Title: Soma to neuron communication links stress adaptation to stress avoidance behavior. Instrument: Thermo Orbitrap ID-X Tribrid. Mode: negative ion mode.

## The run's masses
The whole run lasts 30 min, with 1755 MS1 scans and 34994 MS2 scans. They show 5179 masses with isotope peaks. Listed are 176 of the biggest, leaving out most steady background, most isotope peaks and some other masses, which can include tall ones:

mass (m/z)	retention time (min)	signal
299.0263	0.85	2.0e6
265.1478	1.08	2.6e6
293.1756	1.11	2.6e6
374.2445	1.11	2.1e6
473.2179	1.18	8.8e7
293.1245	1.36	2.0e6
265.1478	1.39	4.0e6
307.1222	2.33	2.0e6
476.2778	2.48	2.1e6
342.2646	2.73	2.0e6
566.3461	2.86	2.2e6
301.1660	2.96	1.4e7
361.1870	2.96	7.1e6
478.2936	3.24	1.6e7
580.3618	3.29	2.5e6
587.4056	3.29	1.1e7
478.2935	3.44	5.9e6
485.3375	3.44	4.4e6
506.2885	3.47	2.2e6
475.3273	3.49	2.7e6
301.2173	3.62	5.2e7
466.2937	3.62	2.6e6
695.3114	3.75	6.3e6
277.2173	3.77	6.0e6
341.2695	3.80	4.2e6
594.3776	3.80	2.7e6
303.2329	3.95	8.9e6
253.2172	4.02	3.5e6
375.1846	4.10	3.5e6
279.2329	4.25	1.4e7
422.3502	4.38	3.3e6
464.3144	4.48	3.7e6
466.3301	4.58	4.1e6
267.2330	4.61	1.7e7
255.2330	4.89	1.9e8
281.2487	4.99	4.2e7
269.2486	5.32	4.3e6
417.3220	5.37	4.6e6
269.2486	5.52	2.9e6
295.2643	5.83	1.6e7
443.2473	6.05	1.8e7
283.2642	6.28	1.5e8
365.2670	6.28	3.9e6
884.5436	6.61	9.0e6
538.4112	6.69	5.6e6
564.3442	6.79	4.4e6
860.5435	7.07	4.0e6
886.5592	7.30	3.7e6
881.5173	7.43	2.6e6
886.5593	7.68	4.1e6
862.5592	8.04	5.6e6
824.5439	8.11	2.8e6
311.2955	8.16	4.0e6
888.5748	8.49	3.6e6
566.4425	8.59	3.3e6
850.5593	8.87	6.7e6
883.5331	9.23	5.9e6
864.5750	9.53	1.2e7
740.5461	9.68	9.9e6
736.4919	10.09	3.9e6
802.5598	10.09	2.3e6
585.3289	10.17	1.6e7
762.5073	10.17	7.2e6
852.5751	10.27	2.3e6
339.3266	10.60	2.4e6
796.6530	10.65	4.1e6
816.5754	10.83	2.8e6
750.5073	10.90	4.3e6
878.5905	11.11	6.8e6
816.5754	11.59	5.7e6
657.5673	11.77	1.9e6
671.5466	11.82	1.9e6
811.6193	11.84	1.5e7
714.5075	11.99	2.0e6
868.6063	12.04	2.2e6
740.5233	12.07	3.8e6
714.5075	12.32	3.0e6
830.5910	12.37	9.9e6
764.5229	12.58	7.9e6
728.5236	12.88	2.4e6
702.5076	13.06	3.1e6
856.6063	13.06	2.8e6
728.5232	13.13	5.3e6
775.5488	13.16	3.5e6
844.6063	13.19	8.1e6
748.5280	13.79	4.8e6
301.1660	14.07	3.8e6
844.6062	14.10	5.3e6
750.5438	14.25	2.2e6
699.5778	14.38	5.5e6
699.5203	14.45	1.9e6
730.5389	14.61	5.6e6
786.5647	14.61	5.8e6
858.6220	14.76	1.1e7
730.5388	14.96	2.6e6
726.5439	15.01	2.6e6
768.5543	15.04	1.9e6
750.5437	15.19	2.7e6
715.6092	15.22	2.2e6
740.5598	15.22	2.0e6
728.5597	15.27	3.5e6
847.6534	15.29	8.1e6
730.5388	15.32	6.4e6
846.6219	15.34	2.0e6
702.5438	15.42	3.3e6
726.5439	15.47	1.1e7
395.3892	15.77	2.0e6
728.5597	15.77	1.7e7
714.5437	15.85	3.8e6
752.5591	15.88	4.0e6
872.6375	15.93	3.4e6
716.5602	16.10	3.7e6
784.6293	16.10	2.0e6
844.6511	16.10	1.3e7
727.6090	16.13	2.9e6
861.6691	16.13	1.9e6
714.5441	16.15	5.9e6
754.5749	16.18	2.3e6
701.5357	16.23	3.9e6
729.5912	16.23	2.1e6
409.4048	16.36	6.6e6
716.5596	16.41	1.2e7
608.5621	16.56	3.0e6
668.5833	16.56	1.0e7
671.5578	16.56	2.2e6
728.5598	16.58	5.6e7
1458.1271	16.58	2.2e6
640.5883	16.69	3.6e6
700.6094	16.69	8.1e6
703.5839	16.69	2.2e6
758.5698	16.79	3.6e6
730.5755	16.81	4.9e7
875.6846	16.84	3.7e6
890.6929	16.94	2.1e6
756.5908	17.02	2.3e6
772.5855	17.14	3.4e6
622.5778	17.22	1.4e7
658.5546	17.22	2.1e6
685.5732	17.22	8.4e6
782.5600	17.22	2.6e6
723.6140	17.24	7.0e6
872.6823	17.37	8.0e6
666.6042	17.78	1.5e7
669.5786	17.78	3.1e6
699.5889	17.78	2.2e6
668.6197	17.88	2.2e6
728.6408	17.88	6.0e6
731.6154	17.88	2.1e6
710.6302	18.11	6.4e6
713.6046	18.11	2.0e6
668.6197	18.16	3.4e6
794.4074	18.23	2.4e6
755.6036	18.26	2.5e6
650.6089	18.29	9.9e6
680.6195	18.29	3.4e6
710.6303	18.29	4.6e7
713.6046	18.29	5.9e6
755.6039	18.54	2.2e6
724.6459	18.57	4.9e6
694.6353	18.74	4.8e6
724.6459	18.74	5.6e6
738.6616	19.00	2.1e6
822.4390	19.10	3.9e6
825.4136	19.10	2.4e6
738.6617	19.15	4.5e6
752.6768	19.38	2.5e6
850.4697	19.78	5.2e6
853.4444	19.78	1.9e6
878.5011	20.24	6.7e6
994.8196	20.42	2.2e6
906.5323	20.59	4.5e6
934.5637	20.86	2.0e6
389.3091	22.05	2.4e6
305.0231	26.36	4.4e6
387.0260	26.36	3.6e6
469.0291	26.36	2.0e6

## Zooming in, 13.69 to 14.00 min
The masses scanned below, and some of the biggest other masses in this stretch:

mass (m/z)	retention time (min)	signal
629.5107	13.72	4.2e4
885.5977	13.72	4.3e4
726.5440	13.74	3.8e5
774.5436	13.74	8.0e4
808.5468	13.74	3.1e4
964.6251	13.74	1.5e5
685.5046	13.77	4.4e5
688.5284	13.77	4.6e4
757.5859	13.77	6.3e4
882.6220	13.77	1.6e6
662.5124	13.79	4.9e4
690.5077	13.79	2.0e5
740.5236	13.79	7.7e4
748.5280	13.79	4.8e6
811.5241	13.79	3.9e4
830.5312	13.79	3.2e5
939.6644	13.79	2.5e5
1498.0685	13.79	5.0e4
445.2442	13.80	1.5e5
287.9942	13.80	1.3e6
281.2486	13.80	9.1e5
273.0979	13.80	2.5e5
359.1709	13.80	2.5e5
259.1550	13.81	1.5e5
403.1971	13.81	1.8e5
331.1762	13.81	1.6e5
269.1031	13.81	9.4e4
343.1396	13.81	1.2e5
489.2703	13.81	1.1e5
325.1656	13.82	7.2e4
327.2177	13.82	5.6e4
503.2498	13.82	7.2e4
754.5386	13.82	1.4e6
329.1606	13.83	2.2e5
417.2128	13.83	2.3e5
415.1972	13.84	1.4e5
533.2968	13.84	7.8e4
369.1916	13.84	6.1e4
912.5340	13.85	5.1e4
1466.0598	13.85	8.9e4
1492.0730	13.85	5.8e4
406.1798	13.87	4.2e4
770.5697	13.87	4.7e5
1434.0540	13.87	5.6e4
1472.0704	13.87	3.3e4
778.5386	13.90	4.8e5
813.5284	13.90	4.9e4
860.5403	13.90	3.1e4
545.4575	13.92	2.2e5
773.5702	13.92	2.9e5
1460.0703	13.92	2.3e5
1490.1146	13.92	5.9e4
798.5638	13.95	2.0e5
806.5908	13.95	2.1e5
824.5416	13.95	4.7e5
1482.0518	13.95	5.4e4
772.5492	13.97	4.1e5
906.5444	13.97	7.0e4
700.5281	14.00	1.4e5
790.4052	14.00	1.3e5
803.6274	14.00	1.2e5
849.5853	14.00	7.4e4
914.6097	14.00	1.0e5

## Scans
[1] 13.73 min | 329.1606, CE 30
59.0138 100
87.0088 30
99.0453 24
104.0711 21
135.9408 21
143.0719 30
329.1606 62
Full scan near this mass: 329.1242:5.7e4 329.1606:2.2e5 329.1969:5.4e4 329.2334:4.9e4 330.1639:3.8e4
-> Tentative composition C16H25O7-. A better scan would help confirm this.
Annotated peaks: 59.0138 = C2H3O2-; 87.0088 = C3H3O3-; 99.0453 = C5H7O2-; 143.0719 = C7H11O3- (C9H14O4 lost); 329.1606 = C16H25O7- precursor

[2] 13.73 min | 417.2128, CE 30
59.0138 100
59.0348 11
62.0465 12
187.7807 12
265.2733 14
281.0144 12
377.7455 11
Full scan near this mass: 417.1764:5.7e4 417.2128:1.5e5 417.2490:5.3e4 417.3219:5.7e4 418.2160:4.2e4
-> Tentative composition C20H33O9-. A better scan would help confirm this. The spectrum may be mixed.
Annotated peaks: 59.0138 = C2H3O2-

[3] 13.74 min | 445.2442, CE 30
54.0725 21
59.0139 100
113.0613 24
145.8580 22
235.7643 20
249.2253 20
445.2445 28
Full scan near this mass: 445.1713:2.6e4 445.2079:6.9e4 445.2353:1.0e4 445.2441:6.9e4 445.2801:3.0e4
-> Tentative composition C22H37O9-. A better scan would help confirm this. The spectrum may be mixed.
Annotated peaks: 59.0139 = C2H3O2-; 113.0613 = C6H9O2-; 445.2445 = C22H37O9- precursor

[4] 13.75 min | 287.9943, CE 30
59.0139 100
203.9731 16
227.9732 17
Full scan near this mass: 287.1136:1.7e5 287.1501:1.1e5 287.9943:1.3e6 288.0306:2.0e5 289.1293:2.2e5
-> Candidate ion formulas, none certain: C8H8N3O5P2-, score 0.68. Top candidate: [M-H]- of C8H9N3O5P2. Assuming C8H8N3O5P2-: fragment formulas: 227.9732 C6H4N3O3P2-, 203.9731 C4H4N3O3P2-, 59.0139 C2H3O2-. Neutral losses: C2H4O2 to 227.9732.

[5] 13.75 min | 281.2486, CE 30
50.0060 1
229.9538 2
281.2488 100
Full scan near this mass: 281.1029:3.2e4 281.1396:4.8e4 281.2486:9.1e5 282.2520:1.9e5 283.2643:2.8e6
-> Tentative composition C18H33O2-. A better scan would help confirm this.

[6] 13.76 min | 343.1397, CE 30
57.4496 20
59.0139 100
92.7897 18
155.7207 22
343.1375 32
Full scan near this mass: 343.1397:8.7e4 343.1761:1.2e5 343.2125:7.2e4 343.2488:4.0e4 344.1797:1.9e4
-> The ion is C16H23O8-. A better scan would help confirm this. The spectrum may be mixed.
Annotated peaks: 59.0139 = C2H3O2-; 343.1375 = C16H23O8- precursor

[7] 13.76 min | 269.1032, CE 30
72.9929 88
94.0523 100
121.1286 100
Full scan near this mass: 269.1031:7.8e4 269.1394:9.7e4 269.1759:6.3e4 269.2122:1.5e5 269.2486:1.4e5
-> Tentative composition C13H17O6-. A better scan would help confirm this. The spectrum may be mixed.

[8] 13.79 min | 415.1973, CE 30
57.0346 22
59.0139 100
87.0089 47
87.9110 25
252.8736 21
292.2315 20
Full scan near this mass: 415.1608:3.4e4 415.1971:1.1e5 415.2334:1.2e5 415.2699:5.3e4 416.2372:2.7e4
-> The ion is C20H31O9-.
Annotated peaks: 57.0346 = C3H5O-; 59.0139 = C2H3O2-; 87.0089 = C3H3O3-

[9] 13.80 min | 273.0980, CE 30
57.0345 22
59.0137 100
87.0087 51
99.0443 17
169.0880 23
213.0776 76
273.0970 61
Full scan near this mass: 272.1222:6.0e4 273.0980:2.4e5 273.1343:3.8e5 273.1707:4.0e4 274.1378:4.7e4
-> The ion is C12H17O7-.
Annotated peaks: 57.0345 = C3H5O-; 59.0137 = C2H3O2-; 87.0087 = C3H3O3- (C9H14O4 lost); 99.0443 = C5H7O2- (C7H10O5 lost); 169.0880 = C9H13O3- (C3H4O4 lost); 213.0776 = C10H13O5- (C2H4O2 lost); 273.0970 = C12H17O7- precursor

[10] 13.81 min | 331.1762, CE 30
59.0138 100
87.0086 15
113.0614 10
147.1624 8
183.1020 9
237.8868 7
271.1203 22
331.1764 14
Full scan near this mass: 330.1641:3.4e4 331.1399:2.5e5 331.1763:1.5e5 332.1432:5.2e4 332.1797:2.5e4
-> The ion is C16H27O7-.
Annotated peaks: 59.0138 = C2H3O2-; 87.0086 = C3H3O3-; 113.0614 = C6H9O2-; 183.1020 = C10H15O3- (C6H12O4 lost); 331.1764 = C16H27O7- precursor

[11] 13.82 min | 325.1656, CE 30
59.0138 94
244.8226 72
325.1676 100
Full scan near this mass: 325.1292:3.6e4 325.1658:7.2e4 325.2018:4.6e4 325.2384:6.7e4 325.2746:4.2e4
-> Tentative composition C17H25O6-. Another ion of the same compound would help confirm this. The spectrum may be mixed.
Annotated peaks: 59.0138 = C2H3O2-; 325.1676 = C17H25O6- precursor

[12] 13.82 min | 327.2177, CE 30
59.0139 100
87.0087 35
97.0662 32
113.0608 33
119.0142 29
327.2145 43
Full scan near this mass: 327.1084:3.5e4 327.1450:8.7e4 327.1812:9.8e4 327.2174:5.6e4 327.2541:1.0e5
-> Tentative composition C18H31O5-. The spectrum may be mixed.
Annotated peaks: 59.0139 = C2H3O2-; 87.0087 = C3H3O3-; 97.0662 = C6H9O-; 113.0608 = C6H9O2-; 327.2145 = C18H31O5- precursor

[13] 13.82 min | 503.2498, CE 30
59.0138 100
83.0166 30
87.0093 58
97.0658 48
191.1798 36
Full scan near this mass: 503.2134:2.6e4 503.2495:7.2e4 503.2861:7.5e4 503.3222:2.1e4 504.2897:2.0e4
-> Tentative composition C24H39O11-. Another ion of the same compound would help confirm this. The spectrum may be mixed.
Annotated peaks: 59.0138 = C2H3O2-; 87.0093 = C3H3O3-; 97.0658 = C6H9O-; 191.1798 = C14H23-

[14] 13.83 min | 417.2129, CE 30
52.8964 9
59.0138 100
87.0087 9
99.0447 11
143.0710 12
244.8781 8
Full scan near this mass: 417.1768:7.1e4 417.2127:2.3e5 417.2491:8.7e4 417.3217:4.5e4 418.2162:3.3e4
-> The ion is C20H33O9-.
Annotated peaks: 59.0138 = C2H3O2-; 87.0087 = C3H3O3-; 99.0447 = C5H7O2-; 143.0710 = C7H11O3-

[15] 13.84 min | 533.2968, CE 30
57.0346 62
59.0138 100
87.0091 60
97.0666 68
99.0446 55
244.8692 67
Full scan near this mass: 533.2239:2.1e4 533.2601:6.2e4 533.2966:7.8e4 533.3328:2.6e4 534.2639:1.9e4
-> Tentative composition C26H45O11-. Another ion of the same compound would help confirm this. The spectrum may be mixed.
Annotated peaks: 57.0346 = C3H5O-; 59.0138 = C2H3O2-; 87.0091 = C3H3O3-; 97.0666 = C6H9O-; 99.0446 = C5H7O2-

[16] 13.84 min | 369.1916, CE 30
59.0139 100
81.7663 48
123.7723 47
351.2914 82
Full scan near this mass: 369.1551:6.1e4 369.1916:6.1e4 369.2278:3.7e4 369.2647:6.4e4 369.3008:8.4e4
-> The ion is C19H29O7-. Another ion of the same compound would help confirm this. The spectrum may be mixed.

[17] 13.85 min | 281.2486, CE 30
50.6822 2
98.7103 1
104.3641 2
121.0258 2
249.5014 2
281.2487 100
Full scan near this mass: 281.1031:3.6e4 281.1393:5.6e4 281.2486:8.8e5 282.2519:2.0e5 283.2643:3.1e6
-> Tentative composition C18H33O2-. A better scan would help confirm this.

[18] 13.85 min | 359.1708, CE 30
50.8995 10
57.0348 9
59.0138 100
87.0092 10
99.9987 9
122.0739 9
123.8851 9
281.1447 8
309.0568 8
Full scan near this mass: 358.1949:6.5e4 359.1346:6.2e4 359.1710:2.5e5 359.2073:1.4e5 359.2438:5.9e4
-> The ion is C17H27O8-.
Annotated peaks: 57.0348 = C3H5O-; 59.0138 = C2H3O2-; 87.0092 = C3H3O3-

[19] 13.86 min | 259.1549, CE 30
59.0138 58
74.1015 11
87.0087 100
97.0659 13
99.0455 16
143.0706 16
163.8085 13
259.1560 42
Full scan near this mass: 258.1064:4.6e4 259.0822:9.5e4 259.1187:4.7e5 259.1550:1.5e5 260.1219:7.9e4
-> The ion is C13H23O5-.
Annotated peaks: 59.0138 = C2H3O2-; 87.0087 = C3H3O3- (C10H20O2 lost); 97.0659 = C6H9O- (C7H14O4 lost); 99.0455 = C5H7O2- (C8H16O3 lost); 143.0706 = C7H11O3- (C6H12O2 lost); 259.1560 = C13H23O5- precursor

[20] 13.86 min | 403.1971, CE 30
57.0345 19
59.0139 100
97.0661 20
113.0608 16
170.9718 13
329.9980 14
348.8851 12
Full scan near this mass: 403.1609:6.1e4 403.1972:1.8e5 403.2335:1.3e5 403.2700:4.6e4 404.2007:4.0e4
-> The ion is C19H31O9-.
Annotated peaks: 57.0345 = C3H5O-; 59.0139 = C2H3O2-; 97.0661 = C6H9O-; 113.0608 = C6H9O2-

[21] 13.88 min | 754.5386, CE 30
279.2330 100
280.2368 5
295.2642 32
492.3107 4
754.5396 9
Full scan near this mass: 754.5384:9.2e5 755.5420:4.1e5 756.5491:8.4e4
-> [M-H]- of PE 18:2_19:1, C42H78NO8P (rule-based lipid annotation).
Annotated peaks: 279.2330 = C18H31O2-; 295.2642 = C19H35O2-; 492.3107 = C24H47NO7P-; 754.5396 = C42H77NO8P- precursor

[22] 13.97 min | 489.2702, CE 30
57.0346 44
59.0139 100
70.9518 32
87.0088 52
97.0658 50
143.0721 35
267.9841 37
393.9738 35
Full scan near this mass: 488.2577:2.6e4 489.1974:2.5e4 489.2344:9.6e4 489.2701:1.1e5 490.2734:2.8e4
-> Tentative composition C24H41O10-. The spectrum may be mixed.
Annotated peaks: 57.0346 = C3H5O-; 59.0139 = C2H3O2-; 87.0088 = C3H3O3-; 97.0658 = C6H9O-; 143.0721 = C7H11O3-

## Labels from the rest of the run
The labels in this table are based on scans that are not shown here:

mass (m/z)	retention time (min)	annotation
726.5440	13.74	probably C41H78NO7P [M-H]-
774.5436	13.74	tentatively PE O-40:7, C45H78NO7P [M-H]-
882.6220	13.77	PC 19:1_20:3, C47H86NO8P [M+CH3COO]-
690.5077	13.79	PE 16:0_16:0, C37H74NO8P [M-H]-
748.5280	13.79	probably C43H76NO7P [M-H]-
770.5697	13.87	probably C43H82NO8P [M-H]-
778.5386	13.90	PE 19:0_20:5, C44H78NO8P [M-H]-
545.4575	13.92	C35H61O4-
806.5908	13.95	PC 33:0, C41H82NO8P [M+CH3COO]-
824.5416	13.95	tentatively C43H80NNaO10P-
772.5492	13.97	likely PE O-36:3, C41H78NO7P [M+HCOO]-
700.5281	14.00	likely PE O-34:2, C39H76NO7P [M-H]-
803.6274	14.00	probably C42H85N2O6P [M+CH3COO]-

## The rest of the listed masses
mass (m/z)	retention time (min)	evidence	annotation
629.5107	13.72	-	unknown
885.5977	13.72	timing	probably [M+NO3]- of the molecule that gives 882.6220 (PC 19:1_20:3)
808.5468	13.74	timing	probably [M-H+CH3COONa]- of the molecule that gives 726.5440 (C41H78NO7P)
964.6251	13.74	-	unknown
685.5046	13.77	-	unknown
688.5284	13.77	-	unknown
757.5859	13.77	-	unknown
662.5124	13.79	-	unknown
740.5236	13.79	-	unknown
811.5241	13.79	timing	probably [M+NO3]- of the molecule that gives 748.5280 (C43H76NO7P)
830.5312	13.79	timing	probably [M-H+CH3COONa]- of the molecule that gives 748.5280 (C43H76NO7P)
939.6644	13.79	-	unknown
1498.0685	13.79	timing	probably [2M-H]- of the molecule that gives 748.5280 (C43H76NO7P)
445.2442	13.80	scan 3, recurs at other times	tentatively C22H37O9- (the spectrum may be mixed) (perhaps background, or a peak's tail)
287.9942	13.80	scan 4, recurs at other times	unknown (perhaps background, or a peak's tail)
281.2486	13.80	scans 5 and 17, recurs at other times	tentatively C18H33O2- (perhaps background, or a peak's tail)
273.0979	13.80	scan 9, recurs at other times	C12H17O7- (perhaps background, or a peak's tail)
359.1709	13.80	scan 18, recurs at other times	C17H27O8- (perhaps background, or a peak's tail)
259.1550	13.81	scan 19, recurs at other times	C13H23O5- (perhaps background, or a peak's tail)
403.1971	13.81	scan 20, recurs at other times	C19H31O9- (perhaps background, or a peak's tail)
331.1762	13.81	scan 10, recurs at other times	C16H27O7- (perhaps background, or a peak's tail)
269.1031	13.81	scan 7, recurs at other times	tentatively C13H17O6- (the spectrum may be mixed) (perhaps background, or a peak's tail)
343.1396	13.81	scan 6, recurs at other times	probably C16H23O8- (the spectrum may be mixed) (perhaps background, or a peak's tail)
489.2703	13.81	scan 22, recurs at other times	tentatively C24H41O10- (the spectrum may be mixed) (perhaps background, or a peak's tail)
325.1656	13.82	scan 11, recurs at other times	tentatively C17H25O6- (the spectrum may be mixed) (perhaps background, or a peak's tail)
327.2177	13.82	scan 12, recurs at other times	tentatively C18H31O5- (the spectrum may be mixed) (perhaps background, or a peak's tail)
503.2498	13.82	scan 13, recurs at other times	tentatively C24H39O11- (the spectrum may be mixed) (perhaps background, or a peak's tail)
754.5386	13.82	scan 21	PE 18:2_19:1, C42H78NO8P [M-H]-
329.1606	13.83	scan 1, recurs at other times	tentatively C16H25O7- (perhaps background, or a peak's tail)
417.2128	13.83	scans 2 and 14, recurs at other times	tentatively C20H33O9- (the spectrum may be mixed) (perhaps background, or a peak's tail)
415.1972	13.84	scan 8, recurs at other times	C20H31O9- (perhaps background, or a peak's tail)
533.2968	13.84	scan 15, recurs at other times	tentatively C26H45O11- (the spectrum may be mixed) (perhaps background, or a peak's tail)
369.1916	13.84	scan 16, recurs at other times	probably C19H29O7- (the spectrum may be mixed) (perhaps background, or a peak's tail)
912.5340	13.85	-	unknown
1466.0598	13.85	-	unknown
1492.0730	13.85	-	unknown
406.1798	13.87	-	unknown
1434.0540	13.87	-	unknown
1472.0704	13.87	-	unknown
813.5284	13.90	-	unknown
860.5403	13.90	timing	probably [M-H+CH3COONa]- of the molecule that gives 778.5386 (PE 19:0_20:5)
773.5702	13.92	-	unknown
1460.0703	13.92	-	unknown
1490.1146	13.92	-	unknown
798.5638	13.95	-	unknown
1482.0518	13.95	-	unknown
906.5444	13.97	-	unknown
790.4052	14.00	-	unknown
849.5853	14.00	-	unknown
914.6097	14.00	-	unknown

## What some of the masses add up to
- At 13.74 min, 2 masses probably come from one molecule, C41H78NO7P: 726.5440 [M-H]- and 808.5468 [M-H+CH3COONa]-.
- At 13.77 min, 2 masses probably come from one molecule, PC 19:1_20:3 (C47H86NO8P): 882.6220 [M+CH3COO]- and 885.5977 [M+NO3]-.
- At 13.79 min, 4 masses probably come from one molecule, C43H76NO7P: 748.5280 [M-H]-, 811.5241 [M+NO3]-, 830.5312 [M-H+CH3COONa]- and 1498.0685 [2M-H]-.
- At 13.90 min, 2 masses probably come from one molecule, PE 19:0_20:5 (C44H78NO8P): 778.5386 [M-H]- and 860.5403 [M-H+CH3COONa]-.